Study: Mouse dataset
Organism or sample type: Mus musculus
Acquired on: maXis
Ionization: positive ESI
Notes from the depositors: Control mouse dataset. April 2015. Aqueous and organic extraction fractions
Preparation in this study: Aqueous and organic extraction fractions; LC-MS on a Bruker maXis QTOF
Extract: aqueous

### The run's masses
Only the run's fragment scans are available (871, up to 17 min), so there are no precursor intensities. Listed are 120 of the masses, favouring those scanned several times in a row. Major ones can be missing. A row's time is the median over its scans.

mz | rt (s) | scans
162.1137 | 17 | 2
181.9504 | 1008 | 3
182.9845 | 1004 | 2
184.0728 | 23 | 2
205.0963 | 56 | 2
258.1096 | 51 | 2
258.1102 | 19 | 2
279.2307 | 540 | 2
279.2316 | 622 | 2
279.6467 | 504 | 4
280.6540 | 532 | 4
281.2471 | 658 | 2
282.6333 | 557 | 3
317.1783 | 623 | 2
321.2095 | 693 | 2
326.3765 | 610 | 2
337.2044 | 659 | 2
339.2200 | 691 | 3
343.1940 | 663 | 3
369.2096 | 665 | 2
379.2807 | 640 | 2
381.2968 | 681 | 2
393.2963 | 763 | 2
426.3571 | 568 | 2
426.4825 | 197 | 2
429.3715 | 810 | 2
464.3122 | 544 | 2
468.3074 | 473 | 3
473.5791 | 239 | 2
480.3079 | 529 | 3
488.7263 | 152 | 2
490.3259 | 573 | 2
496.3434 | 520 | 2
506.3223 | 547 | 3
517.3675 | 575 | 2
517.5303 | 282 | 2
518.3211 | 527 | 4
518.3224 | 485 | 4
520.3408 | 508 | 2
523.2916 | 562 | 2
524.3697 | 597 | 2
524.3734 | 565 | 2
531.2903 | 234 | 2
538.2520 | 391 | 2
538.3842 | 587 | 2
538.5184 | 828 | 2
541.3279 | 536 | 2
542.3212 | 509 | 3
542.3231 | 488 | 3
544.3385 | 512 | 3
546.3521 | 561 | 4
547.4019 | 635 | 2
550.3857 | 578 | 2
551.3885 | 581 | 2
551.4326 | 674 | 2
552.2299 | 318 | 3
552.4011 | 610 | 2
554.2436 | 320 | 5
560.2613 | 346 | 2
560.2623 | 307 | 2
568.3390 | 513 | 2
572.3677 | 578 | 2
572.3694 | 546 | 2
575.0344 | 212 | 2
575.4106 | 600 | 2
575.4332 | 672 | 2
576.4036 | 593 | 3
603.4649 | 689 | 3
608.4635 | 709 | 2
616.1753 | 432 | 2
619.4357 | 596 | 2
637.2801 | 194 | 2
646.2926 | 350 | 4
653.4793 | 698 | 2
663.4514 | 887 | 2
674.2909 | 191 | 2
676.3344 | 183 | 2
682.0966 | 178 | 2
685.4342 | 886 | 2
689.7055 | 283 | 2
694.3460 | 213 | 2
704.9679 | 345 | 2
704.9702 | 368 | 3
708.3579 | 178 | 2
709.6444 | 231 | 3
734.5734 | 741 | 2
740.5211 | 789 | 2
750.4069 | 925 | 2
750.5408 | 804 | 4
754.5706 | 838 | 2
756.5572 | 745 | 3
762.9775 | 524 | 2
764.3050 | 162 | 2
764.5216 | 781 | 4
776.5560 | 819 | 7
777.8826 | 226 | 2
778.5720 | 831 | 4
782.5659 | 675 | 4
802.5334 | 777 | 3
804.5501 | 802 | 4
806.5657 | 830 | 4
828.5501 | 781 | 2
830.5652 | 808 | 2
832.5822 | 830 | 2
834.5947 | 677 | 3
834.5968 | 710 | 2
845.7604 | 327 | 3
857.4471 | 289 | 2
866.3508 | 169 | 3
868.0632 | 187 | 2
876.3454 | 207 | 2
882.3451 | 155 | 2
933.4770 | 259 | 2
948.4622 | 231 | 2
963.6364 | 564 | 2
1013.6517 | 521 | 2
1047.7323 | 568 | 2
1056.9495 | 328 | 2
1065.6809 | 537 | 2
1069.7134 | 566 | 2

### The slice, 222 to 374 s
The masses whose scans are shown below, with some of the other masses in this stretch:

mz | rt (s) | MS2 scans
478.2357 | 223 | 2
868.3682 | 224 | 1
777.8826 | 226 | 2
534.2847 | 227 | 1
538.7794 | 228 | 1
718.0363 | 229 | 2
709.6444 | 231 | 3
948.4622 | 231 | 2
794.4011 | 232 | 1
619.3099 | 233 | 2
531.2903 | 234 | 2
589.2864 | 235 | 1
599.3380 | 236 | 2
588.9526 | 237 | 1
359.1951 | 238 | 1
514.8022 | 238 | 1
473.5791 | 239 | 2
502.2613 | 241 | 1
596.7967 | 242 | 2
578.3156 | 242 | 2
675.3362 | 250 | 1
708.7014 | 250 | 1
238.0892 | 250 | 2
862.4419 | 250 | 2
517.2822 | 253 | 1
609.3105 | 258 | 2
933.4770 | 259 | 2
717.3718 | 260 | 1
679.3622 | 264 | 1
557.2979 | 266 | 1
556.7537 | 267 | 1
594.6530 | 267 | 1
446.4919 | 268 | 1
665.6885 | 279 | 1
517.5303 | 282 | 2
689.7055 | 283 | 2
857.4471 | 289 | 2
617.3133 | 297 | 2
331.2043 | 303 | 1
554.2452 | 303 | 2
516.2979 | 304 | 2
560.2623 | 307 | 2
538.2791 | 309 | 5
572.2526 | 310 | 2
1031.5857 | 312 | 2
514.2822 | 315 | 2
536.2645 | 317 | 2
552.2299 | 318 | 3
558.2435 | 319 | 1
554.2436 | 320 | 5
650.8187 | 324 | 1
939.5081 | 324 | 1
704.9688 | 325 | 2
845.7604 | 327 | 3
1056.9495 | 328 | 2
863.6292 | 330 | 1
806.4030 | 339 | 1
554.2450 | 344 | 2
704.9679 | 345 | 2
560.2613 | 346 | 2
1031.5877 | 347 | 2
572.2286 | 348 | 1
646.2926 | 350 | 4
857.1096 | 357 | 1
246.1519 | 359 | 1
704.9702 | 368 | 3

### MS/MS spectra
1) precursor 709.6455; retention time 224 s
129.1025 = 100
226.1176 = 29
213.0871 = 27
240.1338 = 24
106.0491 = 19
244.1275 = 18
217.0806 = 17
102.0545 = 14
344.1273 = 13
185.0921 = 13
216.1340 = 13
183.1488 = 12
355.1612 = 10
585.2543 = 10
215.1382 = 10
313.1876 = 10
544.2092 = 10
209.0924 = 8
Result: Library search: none. Tentative formulas, best first: C43H85N2O5+ 0.32. Fragments with one fitting formula: 106.0491 C3H8NO3+, 102.0545 C4H8NO2+.

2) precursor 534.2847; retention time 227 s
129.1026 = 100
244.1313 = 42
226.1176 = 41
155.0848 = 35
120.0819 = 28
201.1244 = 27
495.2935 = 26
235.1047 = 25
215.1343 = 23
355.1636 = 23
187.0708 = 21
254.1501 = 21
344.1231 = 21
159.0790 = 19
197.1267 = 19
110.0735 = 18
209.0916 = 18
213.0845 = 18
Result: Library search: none. Formula: undetermined.

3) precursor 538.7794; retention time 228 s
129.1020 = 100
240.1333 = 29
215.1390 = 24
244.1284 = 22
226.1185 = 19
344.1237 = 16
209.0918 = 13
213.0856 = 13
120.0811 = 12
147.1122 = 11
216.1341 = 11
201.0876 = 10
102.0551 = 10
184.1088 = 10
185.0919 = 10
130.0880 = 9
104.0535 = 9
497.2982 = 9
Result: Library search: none. Formula: undetermined. Fragments with one fitting formula: 120.0811 C8H10N+, 102.0551 C4H8NO2+.

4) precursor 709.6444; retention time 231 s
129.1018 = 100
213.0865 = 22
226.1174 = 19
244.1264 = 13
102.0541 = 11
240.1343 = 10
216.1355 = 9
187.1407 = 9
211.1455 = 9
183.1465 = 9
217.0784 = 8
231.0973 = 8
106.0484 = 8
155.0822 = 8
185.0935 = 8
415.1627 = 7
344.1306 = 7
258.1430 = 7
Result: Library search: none. Formula: undetermined. Fragments with one fitting formula: 106.0484 C3H8NO3+, 102.0541 C4H8NO2+.

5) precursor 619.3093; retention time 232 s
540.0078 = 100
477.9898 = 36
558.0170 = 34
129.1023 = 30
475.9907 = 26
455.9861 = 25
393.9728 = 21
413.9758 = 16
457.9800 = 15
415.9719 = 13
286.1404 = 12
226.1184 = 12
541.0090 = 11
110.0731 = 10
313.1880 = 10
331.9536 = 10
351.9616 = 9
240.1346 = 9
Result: Best ion formula, uncertain: C29H43N6O9+. This ion alone may not settle the call. Some main peaks are unassigned, so the spectrum may be mixed.

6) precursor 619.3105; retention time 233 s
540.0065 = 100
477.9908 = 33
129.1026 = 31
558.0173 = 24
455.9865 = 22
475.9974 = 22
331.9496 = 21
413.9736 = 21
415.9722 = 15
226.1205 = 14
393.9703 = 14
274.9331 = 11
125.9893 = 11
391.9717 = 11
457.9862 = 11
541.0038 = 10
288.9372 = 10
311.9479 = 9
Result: Best ion formula, uncertain: C29H43N6O9+. This ion alone may not settle the call. Some main peaks are unassigned, so the spectrum may be mixed.

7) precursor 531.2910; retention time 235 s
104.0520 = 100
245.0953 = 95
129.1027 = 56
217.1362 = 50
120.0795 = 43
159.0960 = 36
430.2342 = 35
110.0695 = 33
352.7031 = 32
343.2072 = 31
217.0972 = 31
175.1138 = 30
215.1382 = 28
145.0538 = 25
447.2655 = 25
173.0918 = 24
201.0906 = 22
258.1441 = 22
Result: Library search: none. Formula: undetermined.

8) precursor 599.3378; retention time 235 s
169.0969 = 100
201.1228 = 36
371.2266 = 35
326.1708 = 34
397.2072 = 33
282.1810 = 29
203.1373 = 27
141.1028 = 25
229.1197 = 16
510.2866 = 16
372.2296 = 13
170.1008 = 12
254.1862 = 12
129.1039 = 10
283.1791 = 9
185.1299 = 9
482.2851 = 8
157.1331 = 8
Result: C27H47N6O9+; most likely C27H46N6O9 as [M+H]+. No structure assigned. (p = 0.96). Likely class: Polypeptides.
Peak formulas, by exact mass:
  m/z 141.1028 C7H13N2O+
  m/z 157.1331 C8H17N2O+
  m/z 169.0969 C8H13N2O2+
  m/z 185.1299 C9H17N2O2+
  m/z 201.1228 C9H17N2O3+
  m/z 254.1862 C13H24N3O2+
  m/z 282.1810 C14H24N3O3+
  m/z 283.1791 C18H23N2O+
  m/z 326.1708 C15H24N3O5+

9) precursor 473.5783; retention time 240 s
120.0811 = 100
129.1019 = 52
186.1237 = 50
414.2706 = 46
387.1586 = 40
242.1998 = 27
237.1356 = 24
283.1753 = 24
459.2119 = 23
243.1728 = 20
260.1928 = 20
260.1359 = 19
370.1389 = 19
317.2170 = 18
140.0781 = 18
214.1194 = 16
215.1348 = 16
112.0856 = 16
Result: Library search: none. Formula: undetermined. Fragments with one fitting formula: 120.0811 C8H10N+.

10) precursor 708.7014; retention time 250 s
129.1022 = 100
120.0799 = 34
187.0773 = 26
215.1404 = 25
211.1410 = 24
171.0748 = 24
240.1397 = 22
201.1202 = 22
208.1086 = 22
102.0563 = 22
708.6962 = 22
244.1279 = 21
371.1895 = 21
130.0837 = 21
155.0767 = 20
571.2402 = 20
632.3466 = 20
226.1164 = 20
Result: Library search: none. Formula: undetermined. Fragments with one fitting formula: 102.0563 C4H8NO2+.

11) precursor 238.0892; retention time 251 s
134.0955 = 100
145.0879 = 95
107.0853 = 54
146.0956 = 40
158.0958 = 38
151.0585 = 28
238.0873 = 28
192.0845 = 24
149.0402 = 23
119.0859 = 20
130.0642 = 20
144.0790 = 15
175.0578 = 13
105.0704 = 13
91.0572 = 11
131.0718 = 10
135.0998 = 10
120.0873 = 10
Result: C12H16NO2S+; most likely C12H15NO2S as [M+H]+. No structure assigned. (p = 0.96). Likely class: Carboxylic acids and derivatives.
Peak formulas, by exact mass:
  m/z 91.0572 C4H11S+ loss of C8H5NO2
  m/z 105.0704 C8H9+ loss of C4H7NO2S
  m/z 107.0853 C8H11+ loss of C4H5NO2S
  m/z 119.0859 C9H11+ loss of C3H5NO2S
  m/z 130.0642 C9H8N+ loss of C3H8O2S
  m/z 134.0955 C9H12N+ loss of C3H4O2S
  m/z 146.0956 C10H12N+ loss of C2H4O2S
  m/z 151.0585 C9H11S+ loss of C3H5NO2
  m/z 158.0958 C11H12N+ loss of CH4O2S
  m/z 175.0578 C11H11S+ loss of CH5NO2
  m/z 192.0845 C11H14NS+ loss of CH2O2
  m/z 238.0873 C12H16NO2S+ (precursor)
Candidates for C12H15NO2S [M+H]+, with the chance of each:
  2-(3,4-dimethylphenyl)-1,3-thiazolidine-4-carboxylic acid, Cc1ccc(C2NC(C(=O)O)CS2)cc1C: 0.16
  2-(3,5-dimethylphenyl)-1,3-thiazolidine-4-carboxylic acid, Cc1cc(C)cc(C2NC(C(=O)O)CS2)c1: 0.16
  none of these: 0.68

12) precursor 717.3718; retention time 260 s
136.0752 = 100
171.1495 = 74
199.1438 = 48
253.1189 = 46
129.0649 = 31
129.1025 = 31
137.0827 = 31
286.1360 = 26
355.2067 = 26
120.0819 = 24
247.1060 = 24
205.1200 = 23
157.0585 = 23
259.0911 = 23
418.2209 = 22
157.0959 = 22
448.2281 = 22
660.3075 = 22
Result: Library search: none. Formula: undetermined.

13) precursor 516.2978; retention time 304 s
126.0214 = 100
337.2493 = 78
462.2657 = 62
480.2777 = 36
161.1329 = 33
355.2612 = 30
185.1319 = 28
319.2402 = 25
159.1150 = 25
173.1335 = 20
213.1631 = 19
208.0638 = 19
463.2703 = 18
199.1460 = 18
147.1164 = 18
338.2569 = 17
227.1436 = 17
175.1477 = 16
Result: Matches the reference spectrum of taurohyocholic acid. Formula C26H45NO7S, ion [M+H]+, structure S(=O)(=O)(O)CCNC(=O)CCC(C)C1CCC2C3C(O)C(O)C4CC(O)CCC4(C)C3CCC12C.
Peak formulas, by exact mass:
  m/z 126.0214 C2H8NO3S+
  m/z 147.1164 C11H15+
  m/z 161.1329 C12H17+
  m/z 173.1335 C13H17+
  m/z 175.1477 C13H19+
  m/z 185.1319 C14H17+
  m/z 208.0638 C7H14NO4S+ (*C(C)CCC(=O)NCCS(=O)(=O)O)
  m/z 213.1631 C16H21+
  m/z 227.1436 C16H19O+
  m/z 319.2402 C24H31+
  m/z 337.2493 C24H33O+
  m/z 355.2612 C24H35O2+
  m/z 462.2657 C26H40NO4S+ loss of 3 H2O
  m/z 480.2777 C26H42NO5S+ loss of 2 H2O

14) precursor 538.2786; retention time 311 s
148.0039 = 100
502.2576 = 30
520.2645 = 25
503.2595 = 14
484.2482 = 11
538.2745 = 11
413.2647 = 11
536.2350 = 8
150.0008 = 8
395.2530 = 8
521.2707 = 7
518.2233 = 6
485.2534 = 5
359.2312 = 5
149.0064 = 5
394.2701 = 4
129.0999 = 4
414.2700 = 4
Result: C26H45NNaO7S+; most likely C26H45NO7S as [M+Na]+. No structure assigned. (p = 0.96). Likely class: Steroids and steroid derivatives.
Peak formulas, by exact mass:
  m/z 413.2647 C24H38NaO4+ loss of C2H7NO3S
  m/z 538.2745 C26H45NNaO7S+ (precursor)

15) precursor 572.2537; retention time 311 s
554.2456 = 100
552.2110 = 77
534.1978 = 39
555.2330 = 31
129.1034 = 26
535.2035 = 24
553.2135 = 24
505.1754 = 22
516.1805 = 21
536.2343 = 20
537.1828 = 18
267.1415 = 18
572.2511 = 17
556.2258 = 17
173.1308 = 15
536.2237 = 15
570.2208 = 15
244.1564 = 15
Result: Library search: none. Formula: undetermined. Precursor loses H2O to 554.2456, 2 H2O to 536.2343. Fragments with one fitting formula: 129.1034 C6H13N2O+.

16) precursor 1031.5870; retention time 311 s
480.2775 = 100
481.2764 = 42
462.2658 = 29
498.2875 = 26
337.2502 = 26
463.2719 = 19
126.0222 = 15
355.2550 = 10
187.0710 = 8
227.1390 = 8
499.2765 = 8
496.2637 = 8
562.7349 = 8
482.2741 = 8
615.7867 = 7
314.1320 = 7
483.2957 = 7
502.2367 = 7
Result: Best ion formula, uncertain: C52H91N2O14S2+. (p = 0.87). Likely class: Steroids and steroid derivatives.
Peak formulas, by exact mass:
  m/z 126.0222 C2H8NO3S+
  m/z 187.0710 C7H11N2O4+
  m/z 227.1390 C11H19N2O3+
Candidates for C26H45NO7S [2M+H]+, with the chance of each:
  taurohyocholic acid, CC(CCC(=O)NCCS(=O)(=O)O)C1CCC2C3C(O)C(O)C4CC(O)CCC4(C)C3CCC12C: 0.08
  Taurocholic acid, CC(CCC(=O)NCCS(=O)(=O)O)C1CCC2C3C(O)CC4CC(O)CCC4(C)C3CC(O)C12C: 0.05
  none of these: 0.87

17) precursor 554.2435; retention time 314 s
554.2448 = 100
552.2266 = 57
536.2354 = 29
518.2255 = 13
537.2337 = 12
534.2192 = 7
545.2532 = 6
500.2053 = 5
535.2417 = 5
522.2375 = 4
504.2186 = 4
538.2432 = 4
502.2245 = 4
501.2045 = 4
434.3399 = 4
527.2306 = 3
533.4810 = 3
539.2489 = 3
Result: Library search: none. Formula: undetermined. Precursor loses H2O to 536.2354, 2 H2O to 518.2255.

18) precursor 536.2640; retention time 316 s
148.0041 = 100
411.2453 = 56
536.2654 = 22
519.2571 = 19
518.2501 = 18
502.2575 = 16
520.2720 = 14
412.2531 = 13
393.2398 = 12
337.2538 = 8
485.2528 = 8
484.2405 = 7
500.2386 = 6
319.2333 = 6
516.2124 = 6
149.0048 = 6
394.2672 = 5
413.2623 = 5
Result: C26H43NNaO7S+; most likely C26H43NO7S as [M+Na]+. No structure assigned. (p = 0.94). Likely class: Steroids and steroid derivatives.
Peak formulas, by exact mass:
  m/z 412.2531 C22H38NO4S+ loss of C4H5NaO3
  m/z 413.2623 C24H38NaO4+ loss of C2H5NO3S
  m/z 484.2405 C24H38NO7S+ loss of C2H5Na
  m/z 518.2501 C26H41NNaO6S+ loss of H2O
  m/z 536.2654 C26H43NNaO7S+ (precursor)
Candidates for C26H43NO7S [M+Na]+, with the chance of each:
  CC(CCC(=O)NCCS(=O)(=O)O)C1CCC2C3C(OO)C=C4CC(O)CCC4(C)C3CCC12C (in silico): 0.07
  CC(CCC(=O)NCCS(=O)(=O)O)C1C=CC2C3C(O)C(O)C4CC(O)CCC4(C)C3CCC12C (in silico): 0.04
  CC(CCC(=O)NCCS(=O)(=O)O)C1CCC2C3C(O)C=C4CC(O)CCC4(C)C3CC(O)C12C (in silico): 0.04
  none of these: 0.85

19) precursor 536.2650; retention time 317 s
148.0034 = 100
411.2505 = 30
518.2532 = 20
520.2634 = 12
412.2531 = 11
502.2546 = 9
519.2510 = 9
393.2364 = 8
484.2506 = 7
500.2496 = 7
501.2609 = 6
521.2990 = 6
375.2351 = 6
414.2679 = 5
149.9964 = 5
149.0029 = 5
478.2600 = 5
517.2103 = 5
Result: [M+Na]+ of C26H43NO7S; a weak lead is CC(CCC(=O)NCCS(=O)(=O)O)C1CCC2C3C(O)CC4CC(O)CCC4(C)C3CC(=O)C12C or something close to it. (p = 0.58).
Peak formulas, by exact mass:
  m/z 149.0029 C6H6NaOS+
  m/z 518.2532 C26H41NNaO6S+ loss of H2O

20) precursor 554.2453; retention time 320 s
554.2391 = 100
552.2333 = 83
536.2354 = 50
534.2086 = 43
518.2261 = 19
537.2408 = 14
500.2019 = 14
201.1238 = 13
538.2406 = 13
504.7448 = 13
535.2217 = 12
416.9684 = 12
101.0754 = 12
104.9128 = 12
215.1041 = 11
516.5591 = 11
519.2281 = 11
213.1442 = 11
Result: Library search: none. Formula: undetermined. Precursor loses H2O to 536.2354, 2 H2O to 518.2261.

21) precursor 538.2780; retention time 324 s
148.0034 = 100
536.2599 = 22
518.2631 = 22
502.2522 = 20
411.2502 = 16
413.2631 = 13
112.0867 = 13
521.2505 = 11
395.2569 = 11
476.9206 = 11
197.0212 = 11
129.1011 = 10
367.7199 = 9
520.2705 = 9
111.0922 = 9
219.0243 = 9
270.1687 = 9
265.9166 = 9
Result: [M+Na]+ of C26H45NO7S; a weak lead is Taurocholic acid, CC(CCC(=O)NCCS(=O)(=O)O)C1CCC2C3C(O)CC4CC(O)CCC4(C)C3CC(O)C12C or something close to it. (p = 0.56). Likely class: Steroids and steroid derivatives.
Peak formulas, by exact mass:
  m/z 413.2631 C24H38NaO4+ loss of C2H7NO3S
  m/z 520.2705 C26H43NNaO6S+ loss of H2O
  m/z 521.2505 C26H42NaO7S+ loss of NH3

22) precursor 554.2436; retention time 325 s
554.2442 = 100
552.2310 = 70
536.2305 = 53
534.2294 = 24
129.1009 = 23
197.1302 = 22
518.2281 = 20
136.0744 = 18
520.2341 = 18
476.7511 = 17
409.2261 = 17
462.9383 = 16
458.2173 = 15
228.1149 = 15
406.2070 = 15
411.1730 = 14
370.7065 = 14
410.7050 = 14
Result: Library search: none. Formula: undetermined. Precursor loses H2O to 536.2305.

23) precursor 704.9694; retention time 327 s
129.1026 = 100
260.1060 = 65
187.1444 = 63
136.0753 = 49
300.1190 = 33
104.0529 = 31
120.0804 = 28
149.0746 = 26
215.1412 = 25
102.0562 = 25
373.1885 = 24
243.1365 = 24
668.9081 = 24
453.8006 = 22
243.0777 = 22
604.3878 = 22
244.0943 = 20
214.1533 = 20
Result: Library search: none. Formula: undetermined. Fragments with one fitting formula: 102.0562 C4H8NO2+.

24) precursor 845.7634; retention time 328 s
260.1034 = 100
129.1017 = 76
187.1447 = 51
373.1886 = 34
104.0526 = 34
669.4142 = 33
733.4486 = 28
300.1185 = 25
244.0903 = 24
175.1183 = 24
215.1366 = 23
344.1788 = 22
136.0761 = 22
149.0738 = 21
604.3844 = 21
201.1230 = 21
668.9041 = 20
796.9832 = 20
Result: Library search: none. Formula: undetermined.

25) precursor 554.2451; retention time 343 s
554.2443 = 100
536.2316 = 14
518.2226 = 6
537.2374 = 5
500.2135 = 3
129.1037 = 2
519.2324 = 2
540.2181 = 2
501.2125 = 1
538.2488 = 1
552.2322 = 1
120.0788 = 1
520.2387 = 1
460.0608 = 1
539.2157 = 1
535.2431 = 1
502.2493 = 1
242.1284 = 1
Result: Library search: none. Tentative formulas, best first: C23H40NO14+ 0.66. If right, neutral C23H39NO14, [M+H]+. Under C23H40NO14+: assigned product ions: 536.2316 C23H38NO13+, 518.2226 C23H36NO12+, 500.2135 C23H34NO11+. Precursor loses H2O to 536.2316, 2 H2O to 518.2226, 3 H2O to 500.2135.

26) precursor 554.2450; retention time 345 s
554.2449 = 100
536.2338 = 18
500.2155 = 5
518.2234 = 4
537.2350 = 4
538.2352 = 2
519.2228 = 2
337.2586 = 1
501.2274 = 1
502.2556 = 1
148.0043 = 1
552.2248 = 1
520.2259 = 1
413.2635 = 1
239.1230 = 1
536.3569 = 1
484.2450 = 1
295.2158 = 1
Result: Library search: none. Formula: undetermined. Precursor loses H2O to 536.2338, 2 H2O to 518.2234, 3 H2O to 500.2155.

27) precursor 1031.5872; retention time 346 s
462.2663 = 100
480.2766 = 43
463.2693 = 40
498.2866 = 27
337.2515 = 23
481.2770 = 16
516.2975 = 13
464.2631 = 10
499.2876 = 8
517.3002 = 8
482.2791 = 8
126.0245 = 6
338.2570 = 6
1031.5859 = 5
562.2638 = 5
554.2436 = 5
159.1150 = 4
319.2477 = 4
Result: Ion formula C52H91N2O14S2+; adduct and structure open. (p = 1.00) Likely class: Steroids and steroid derivatives.

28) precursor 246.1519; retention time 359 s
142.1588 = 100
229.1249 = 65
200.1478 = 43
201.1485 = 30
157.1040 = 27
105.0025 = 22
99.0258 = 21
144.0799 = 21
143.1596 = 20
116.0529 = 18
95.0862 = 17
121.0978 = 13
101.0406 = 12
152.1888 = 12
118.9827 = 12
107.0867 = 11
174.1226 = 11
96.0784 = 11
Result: Best ion formula, uncertain: C12H24NO2S+. (p = 0.56).
Peak formulas, by exact mass:
  m/z 95.0862 C7H11+ loss of C5H13NO2S
  m/z 99.0258 C5H7S+ loss of C7H17NO2
  m/z 101.0406 C5H9S+ loss of C7H15NO2
  m/z 107.0867 C8H11+
  m/z 116.0529 C5H10NS+ loss of C7H14O2
  m/z 142.1588 C9H20N+ loss of C3H4O2S
  m/z 157.1040 C9H17S+ loss of C3H7NO2
  m/z 200.1478 C11H22NS+ loss of CH2O2
  m/z 229.1249 C12H21O2S+ loss of NH3

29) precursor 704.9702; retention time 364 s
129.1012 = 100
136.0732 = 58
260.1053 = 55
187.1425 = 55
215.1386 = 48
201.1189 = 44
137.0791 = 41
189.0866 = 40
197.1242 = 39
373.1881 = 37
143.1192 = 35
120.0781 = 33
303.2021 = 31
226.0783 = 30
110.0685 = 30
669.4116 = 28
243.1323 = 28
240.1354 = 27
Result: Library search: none. Formula: undetermined. Fragments with one fitting formula: 143.1192 C7H15N2O+.

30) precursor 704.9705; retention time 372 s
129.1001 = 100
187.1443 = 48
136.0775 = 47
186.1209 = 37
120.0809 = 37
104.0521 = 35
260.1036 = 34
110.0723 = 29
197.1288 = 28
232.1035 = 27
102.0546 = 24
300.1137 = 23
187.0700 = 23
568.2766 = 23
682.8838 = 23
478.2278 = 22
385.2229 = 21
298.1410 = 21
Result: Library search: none. Formula: undetermined. Fragments with one fitting formula: 120.0809 C8H10N+, 102.0546 C4H8NO2+.

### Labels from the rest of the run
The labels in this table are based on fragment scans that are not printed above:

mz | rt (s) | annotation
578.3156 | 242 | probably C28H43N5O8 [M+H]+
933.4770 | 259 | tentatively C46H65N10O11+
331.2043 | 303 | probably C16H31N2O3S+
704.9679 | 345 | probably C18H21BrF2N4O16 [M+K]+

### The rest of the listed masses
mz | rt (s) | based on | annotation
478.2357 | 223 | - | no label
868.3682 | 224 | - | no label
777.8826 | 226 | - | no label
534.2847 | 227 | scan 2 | no label
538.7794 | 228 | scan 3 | no label
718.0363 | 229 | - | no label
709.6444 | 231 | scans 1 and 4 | no label
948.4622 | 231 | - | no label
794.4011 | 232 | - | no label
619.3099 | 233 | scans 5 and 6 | tentatively C29H43N6O9+ (the spectrum may be mixed)
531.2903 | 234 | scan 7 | no label
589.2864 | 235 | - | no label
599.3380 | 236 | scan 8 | probably C27H46N6O9 [M+H]+
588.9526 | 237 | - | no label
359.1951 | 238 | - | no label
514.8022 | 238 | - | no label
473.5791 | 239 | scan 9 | no label
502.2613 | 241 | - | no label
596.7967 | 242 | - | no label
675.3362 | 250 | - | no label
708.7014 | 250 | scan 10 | no label
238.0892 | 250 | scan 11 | probably C12H15NO2S [M+H]+
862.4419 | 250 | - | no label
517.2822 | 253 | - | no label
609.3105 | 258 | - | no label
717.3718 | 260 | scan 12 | no label
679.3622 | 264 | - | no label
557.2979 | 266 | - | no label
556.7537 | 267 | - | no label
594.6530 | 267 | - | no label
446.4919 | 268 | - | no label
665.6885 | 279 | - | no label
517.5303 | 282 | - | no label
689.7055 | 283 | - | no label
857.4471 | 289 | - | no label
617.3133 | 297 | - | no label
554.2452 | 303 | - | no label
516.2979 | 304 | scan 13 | putatively taurohyocholic acid, C26H45NO7S [M+H]+
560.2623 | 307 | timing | probably [M+2Na-H]+ of the molecule that gives 516.2979 (putatively taurohyocholic acid)
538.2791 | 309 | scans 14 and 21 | tentatively Taurocholic acid or an isomer, C26H45NO7S [M+Na]+
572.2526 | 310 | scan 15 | no label
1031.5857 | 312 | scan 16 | tentatively C52H91N2O14S2+
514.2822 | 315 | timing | probably [M+H]+ of the molecule that gives 536.2645 (C26H43NO7S)
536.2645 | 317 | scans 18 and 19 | tentatively CC(CCC(=O)NCCS(=O)(=O)O)C1CCC2C3C(O)CC4CC(O)CCC4(C)C3CC(=O)C12C or an isomer, C26H43NO7S [M+Na]+
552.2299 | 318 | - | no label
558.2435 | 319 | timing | probably [M+2Na-H]+ of the molecule that gives 536.2645 (C26H43NO7S)
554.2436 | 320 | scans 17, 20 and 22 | no label
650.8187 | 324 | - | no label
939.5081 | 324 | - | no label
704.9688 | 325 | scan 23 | no label
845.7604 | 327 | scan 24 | no label
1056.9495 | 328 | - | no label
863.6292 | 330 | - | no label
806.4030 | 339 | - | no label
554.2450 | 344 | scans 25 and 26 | no label
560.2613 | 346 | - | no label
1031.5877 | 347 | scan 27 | C52H91N2O14S2+
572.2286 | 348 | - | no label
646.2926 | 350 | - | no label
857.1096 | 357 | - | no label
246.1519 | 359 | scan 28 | tentatively C12H24NO2S+
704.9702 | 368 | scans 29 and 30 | no label

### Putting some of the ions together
- At 304 s, 2 masses probably come from one molecule, putatively taurohyocholic acid (C26H45NO7S): 516.2979 [M+H]+ and 560.2623 [M+2Na-H]+.
- At 317 s, 3 masses probably come from one molecule, tentatively CC(CCC(=O)NCCS(=O)(=O)O)C1CCC2C3C(O)CC4CC(O)CCC4(C)C3CC(=O)C12C or an isomer (C26H43NO7S): 536.2645 [M+Na]+, 514.2822 [M+H]+ and 558.2435 [M+2Na-H]+.